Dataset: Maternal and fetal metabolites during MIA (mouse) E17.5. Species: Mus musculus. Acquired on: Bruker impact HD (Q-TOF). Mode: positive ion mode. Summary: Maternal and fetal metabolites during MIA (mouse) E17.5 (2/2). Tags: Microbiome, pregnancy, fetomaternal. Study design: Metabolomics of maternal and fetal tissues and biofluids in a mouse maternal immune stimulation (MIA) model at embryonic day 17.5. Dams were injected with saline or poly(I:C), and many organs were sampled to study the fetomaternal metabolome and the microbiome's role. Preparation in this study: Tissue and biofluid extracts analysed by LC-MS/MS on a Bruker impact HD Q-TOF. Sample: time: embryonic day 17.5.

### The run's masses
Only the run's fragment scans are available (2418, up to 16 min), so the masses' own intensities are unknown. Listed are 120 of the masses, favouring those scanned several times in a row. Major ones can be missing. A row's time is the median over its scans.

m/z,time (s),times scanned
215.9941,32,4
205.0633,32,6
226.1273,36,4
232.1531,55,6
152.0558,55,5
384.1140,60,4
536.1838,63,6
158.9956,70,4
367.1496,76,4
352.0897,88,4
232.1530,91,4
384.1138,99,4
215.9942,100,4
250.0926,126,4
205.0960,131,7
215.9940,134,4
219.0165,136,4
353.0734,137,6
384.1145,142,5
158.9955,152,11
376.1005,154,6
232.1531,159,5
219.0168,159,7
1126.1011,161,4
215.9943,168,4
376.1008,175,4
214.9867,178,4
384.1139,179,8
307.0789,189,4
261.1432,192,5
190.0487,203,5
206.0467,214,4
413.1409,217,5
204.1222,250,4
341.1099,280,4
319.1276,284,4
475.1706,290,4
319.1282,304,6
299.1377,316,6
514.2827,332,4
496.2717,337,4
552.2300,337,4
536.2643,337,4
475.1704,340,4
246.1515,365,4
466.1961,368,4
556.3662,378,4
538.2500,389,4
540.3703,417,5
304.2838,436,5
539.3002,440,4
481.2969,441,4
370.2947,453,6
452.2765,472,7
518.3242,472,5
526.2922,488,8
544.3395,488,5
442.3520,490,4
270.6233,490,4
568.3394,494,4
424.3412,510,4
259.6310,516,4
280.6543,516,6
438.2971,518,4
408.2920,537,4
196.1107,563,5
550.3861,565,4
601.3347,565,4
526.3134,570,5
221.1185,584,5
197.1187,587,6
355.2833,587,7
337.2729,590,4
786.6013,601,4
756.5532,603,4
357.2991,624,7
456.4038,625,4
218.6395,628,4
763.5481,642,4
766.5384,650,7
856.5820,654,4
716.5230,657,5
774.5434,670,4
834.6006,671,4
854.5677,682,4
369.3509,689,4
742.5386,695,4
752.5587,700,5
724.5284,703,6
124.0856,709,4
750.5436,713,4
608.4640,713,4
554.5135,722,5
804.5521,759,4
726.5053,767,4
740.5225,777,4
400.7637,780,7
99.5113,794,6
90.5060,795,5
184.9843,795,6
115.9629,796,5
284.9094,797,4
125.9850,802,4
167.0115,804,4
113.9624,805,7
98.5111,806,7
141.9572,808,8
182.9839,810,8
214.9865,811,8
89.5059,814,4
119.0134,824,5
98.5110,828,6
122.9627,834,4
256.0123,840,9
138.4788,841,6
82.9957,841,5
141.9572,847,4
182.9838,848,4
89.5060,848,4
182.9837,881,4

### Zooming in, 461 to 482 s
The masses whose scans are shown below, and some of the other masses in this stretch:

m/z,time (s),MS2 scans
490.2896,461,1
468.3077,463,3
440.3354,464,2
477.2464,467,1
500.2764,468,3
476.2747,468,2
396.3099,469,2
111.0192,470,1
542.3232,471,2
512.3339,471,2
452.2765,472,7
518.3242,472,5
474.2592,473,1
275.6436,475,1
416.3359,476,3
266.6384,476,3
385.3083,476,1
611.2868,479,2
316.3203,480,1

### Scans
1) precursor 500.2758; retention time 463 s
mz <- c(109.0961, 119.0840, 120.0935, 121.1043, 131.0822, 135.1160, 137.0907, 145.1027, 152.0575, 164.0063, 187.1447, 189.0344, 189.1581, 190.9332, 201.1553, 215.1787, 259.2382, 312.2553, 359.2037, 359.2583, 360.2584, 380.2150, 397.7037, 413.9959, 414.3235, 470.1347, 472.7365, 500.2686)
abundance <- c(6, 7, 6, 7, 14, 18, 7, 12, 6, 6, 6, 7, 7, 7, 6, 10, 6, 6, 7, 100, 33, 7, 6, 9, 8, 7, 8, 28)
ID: Fragments are those of a lysophosphatidylethanolamine. Mass fits LPE 20:5, C25H42NO7P, as [M+H]+.
Assigned peaks:
- 500.2686 = C25H43NO7P+ precursor
- 215.1787 = C16H23+
- 135.1160 = C10H15+
- 119.0840 = C9H11+

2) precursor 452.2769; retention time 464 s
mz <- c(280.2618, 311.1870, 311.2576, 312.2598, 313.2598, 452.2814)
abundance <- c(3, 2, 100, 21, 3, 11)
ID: LPE 16:1, C21H42NO7P, [M+H]+; lysophosphatidylethanolamine by its class-specific fragments. The chain is known only by its carbons and double bonds.
Assigned peaks:
- 311.2576 = C19H35O3+

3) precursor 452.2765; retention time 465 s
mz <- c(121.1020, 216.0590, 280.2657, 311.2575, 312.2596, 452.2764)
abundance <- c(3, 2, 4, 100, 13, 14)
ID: [M+H]+ of LPE 16:1, C21H42NO7P (rule-based lipid annotation).
Assigned peaks:
- 452.2764 = C21H43NO7P+ precursor
- 311.2575 = C19H35O3+

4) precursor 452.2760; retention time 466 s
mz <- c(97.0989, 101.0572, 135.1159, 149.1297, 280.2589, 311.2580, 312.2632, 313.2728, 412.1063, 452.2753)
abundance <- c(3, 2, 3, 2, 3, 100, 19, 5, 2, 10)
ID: Level 3: LPE 16:1 | C21H42NO7P | [M+H]+. The chain is known only by its carbons and double bonds.
Assigned peaks:
- 452.2753 = C21H43NO7P+ precursor
- 313.2728 = C19H37O3+
- 311.2580 = C19H35O3+

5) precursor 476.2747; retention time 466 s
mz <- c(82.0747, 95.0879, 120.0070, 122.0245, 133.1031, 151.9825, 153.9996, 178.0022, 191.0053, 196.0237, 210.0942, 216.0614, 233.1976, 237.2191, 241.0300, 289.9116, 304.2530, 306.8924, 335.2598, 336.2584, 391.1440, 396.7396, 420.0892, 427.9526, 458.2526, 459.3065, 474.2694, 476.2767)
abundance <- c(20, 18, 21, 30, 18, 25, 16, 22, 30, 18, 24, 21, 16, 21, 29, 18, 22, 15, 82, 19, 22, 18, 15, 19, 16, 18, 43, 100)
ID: Best ion formula, uncertain: C23H43NO7P+. A better scan would help confirm this.

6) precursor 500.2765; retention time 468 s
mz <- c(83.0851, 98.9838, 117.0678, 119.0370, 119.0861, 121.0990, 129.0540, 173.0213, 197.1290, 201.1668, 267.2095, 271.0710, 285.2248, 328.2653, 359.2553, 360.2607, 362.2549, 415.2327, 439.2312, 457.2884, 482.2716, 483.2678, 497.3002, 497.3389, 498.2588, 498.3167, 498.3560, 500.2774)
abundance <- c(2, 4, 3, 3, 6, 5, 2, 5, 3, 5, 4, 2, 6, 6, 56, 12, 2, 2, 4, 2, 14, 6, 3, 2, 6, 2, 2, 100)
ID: lysophosphatidylethanolamine; LPE 20:5; C25H42NO7P; [M+H]+.
Assigned peaks:
- 500.2774 = C25H43NO7P+ precursor
- 359.2553 = C23H35O3+
- 271.0710 = C12H16O5P+
- 267.2095 = C20H27+
- 197.1290 = C8H22O3P+
- 129.0540 = C6H9O3+
- 98.9838 = H4O4P+
- 83.0851 = C6H11+

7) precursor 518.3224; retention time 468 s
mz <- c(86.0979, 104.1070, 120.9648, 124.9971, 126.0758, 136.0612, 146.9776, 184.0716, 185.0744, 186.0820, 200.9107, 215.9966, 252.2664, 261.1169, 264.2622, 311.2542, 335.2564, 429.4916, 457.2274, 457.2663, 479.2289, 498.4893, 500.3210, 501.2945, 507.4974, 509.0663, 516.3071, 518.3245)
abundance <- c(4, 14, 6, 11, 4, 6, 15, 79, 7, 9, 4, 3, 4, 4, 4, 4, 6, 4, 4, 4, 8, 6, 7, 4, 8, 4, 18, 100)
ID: Likely formula C26H48NO7P ([M+H]+, ion C26H49NO7P+). Class: Glycerophospholipids.
Assigned peaks:
- 518.3245 = C26H49NO7P+ precursor
- 501.2945 = C26H46O7P+ (NH3 lost)
- 457.2663 = C24H42O6P+ (C2H7NO lost)
- 335.2564 = C21H35O3+
- 252.2664 = C17H34N+
- 184.0716 = C5H15NO4P+
- 104.1070 = C5H14NO+

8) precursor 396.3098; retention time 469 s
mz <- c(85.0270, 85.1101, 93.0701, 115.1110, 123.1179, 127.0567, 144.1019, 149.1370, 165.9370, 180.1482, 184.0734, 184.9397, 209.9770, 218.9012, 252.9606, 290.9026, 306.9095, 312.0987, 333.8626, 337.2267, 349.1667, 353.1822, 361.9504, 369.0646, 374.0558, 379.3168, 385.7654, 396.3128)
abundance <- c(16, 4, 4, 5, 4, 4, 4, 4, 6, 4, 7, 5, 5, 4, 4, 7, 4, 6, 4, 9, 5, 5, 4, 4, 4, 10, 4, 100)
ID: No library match. No confident formula. Small ions: 144.1019 C7H14NO2+, 93.0701 C7H9+, 85.0270 C4H5O2+.

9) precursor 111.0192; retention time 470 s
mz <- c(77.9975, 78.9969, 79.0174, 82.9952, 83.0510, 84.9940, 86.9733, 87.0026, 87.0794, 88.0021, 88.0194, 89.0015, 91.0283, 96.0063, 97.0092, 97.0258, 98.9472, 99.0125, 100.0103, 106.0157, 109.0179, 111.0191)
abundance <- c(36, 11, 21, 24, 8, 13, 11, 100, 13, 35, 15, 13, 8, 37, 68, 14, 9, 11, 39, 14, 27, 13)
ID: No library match. No confident formula.

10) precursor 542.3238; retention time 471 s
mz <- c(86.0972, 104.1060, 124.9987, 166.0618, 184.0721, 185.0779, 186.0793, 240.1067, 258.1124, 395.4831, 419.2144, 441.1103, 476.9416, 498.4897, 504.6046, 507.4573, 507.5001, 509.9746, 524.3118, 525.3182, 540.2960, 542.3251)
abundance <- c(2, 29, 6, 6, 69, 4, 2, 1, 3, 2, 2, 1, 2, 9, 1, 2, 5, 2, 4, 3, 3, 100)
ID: Fragments are those of a lysophosphatidylcholine. Mass fits LPC 20:5, C28H48NO7P, as [M+H]+. The chain is known only by its carbons and double bonds.
Assigned peaks:
- 542.3251 = C28H49NO7P+ precursor
- 524.3118 = C28H47NO6P+ (H2O lost)
- 258.1124 = C15H16NO3+
- 184.0721 = C5H15NO4P+
- 166.0618 = C5H13NO3P+
- 124.9987 = C2H6O4P+
- 104.1060 = C5H14NO+

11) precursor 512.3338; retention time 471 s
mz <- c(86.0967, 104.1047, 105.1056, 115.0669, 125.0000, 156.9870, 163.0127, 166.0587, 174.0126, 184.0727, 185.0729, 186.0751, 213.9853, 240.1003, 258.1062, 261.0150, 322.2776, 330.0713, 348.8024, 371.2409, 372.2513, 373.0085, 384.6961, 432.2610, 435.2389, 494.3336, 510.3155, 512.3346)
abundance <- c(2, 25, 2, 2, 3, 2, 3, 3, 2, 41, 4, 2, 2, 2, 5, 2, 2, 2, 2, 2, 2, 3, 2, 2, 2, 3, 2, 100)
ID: Likely formula C24H50NO8P ([M+H]+, ion C24H51NO8P+). Class: Glycerophospholipids.
Assigned peaks:
- 512.3346 = C24H51NO8P+ precursor
- 184.0727 = C5H15NO4P+
- 125.0000 = C2H6O4P+
- 86.0967 = C5H12N+

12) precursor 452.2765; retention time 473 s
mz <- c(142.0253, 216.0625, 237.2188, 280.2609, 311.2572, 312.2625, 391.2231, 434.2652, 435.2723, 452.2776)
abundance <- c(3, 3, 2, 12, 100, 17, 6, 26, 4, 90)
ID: Fragments are those of a lysophosphatidylethanolamine. Mass fits LPE 16:1, C21H42NO7P, as [M+H]+.
Assigned peaks:
- 452.2776 = C21H43NO7P+ precursor
- 434.2652 = C21H41NO6P+ (H2O lost)
- 391.2231 = C19H36O6P+ (C2H7NO lost)
- 311.2572 = C19H35O3+
- 280.2609 = C18H34NO+

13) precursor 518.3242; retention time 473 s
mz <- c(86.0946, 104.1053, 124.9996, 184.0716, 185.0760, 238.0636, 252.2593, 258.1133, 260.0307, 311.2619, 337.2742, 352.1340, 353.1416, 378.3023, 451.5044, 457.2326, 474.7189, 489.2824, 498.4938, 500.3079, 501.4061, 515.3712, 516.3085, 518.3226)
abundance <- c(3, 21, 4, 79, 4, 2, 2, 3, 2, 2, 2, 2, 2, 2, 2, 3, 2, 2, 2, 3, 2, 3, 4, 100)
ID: LPC 18:3, C26H48NO7P, [M+H]+; lysophosphatidylcholine by its class-specific fragments. The chain is known only by its carbons and double bonds.
Assigned peaks:
- 518.3226 = C26H49NO7P+ precursor
- 500.3079 = C26H47NO6P+ (H2O lost)
- 184.0716 = C5H15NO4P+
- 124.9996 = C2H6O4P+

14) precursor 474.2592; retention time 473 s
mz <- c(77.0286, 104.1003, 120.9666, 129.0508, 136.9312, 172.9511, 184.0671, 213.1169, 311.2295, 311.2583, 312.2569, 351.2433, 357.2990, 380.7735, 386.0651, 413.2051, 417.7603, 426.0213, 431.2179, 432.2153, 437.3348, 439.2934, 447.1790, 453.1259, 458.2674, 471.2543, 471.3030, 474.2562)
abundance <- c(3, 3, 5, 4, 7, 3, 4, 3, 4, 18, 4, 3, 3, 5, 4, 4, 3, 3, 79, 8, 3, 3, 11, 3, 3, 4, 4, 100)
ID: Appears at about the same time as scan 2, and together they fit one molecule, C21H42NO7P, as [M+H]+ there and [M+Na]+ here. That would make the ion C21H42NNaO7P+.

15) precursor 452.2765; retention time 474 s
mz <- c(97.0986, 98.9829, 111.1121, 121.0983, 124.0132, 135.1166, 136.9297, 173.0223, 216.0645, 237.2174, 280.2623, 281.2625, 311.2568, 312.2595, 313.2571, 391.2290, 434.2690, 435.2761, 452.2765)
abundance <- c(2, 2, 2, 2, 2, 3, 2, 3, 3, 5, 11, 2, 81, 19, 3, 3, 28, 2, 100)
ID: lysophosphatidylethanolamine; LPE 16:1; C21H42NO7P; [M+H]+. The chain is known only by its carbons and double bonds.
Assigned peaks:
- 452.2765 = C21H43NO7P+ precursor
- 311.2568 = C19H35O3+
- 280.2623 = C18H34NO+

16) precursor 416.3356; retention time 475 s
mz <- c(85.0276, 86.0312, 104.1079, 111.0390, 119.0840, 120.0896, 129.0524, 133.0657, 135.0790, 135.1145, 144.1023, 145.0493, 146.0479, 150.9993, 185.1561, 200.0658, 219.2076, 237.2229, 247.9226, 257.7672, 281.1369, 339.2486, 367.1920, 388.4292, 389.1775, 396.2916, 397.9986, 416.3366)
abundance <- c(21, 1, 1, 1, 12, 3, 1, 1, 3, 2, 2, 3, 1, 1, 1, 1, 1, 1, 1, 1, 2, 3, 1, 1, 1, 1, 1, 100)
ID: acylcarnitine; CAR 16:0;O; C23H45NO5; [M+H]+.
Assigned peaks:
- 416.3366 = C23H46NO5+ precursor
- 145.0493 = C6H9O4+
- 135.0790 = C9H11O+
- 119.0840 = C9H11+
- 85.0276 = C4H5O2+

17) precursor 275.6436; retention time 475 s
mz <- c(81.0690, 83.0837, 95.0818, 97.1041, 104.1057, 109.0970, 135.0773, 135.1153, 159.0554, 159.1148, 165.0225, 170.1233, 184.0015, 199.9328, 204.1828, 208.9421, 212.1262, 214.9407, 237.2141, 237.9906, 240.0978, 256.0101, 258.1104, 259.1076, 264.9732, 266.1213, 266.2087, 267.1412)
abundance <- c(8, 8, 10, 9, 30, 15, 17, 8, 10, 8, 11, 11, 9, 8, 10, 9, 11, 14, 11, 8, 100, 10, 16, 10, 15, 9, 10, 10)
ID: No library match. No confident formula.

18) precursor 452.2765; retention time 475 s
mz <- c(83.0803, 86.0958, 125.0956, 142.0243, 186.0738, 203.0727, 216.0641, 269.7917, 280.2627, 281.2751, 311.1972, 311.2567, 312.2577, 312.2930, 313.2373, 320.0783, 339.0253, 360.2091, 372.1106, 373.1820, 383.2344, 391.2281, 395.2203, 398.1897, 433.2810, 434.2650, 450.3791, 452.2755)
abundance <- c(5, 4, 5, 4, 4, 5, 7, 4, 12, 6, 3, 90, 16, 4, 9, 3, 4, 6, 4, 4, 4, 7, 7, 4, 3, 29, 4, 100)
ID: Lipid: LPE 16:1 (C21H42NO7P, [M+H]+).
Assigned peaks:
- 452.2755 = C21H43NO7P+ precursor
- 434.2650 = C21H41NO6P+ (H2O lost)
- 313.2373 = C18H33O4+
- 311.2567 = C19H35O3+
- 280.2627 = C18H34NO+
- 186.0738 = C8H12NO4+
- 125.0956 = C8H13O+

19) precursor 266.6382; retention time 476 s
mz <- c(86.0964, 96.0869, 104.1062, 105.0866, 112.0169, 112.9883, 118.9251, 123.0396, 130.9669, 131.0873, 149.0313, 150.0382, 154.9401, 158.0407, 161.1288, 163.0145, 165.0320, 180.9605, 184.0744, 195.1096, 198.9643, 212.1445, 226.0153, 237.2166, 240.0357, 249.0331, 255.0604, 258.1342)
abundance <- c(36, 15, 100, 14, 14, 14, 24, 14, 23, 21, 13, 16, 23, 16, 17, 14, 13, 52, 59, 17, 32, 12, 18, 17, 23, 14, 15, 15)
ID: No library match. No confident formula.

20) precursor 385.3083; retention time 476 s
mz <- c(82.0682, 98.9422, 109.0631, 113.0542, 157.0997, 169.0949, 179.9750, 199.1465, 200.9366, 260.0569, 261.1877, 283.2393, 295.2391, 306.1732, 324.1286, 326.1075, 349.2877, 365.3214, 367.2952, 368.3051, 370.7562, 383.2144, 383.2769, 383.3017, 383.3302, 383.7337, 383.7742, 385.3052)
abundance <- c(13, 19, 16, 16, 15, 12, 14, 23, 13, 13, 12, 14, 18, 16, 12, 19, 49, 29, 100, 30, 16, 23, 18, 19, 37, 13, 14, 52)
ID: Ion formula C26H41O2+; adduct and structure open. A better scan would help confirm this. Some main peaks are unassigned, so the spectrum may be mixed.

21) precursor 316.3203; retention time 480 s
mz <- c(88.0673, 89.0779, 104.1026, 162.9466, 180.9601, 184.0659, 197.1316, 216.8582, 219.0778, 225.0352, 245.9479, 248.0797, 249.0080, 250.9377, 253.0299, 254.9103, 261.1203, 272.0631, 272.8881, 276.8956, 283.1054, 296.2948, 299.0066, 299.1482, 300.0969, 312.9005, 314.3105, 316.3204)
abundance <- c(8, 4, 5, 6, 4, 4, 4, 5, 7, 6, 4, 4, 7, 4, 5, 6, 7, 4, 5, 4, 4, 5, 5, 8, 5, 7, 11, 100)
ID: Best ion formula, uncertain: C19H42NO2+.

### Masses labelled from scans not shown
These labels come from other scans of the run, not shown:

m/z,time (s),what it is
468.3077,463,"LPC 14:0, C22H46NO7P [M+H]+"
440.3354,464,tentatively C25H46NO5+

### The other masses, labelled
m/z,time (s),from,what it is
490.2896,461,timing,probably [M+Na]+ of the molecule that gives 468.3077 (LPC 14:0)
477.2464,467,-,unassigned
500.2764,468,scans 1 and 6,"LPE 20:5, C25H42NO7P [M+H]+"
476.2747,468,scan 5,tentatively C23H43NO7P+
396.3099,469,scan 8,unassigned
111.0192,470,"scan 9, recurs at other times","unassigned (perhaps background, or a peak's tail)"
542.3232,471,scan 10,"LPC 20:5, C28H48NO7P [M+H]+"
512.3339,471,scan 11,probably C24H50NO8P [M+H]+
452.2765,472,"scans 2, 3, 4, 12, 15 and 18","LPE 16:1, C21H42NO7P [M+H]+"
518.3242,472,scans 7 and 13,"LPC 18:3, C26H48NO7P [M+H]+"
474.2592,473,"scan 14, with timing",probably [M+Na]+ of the molecule that gives 452.2765 (LPE 16:1)
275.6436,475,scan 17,unassigned
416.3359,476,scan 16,"CAR 16:0;O, C23H45NO5 [M+H]+"
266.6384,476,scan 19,unassigned
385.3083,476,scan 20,probably C26H41O2+ (the spectrum may be mixed)
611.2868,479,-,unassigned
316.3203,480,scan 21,tentatively C19H42NO2+

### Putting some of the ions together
- At 463 s, 2 masses probably come from one molecule, LPC 14:0 (C22H46NO7P): 468.3077 [M+H]+ and 490.2896 [M+Na]+.
- At 472 s, 2 masses probably come from one molecule, LPE 16:1 (C21H42NO7P): 452.2765 [M+H]+ and 474.2592 [M+Na]+.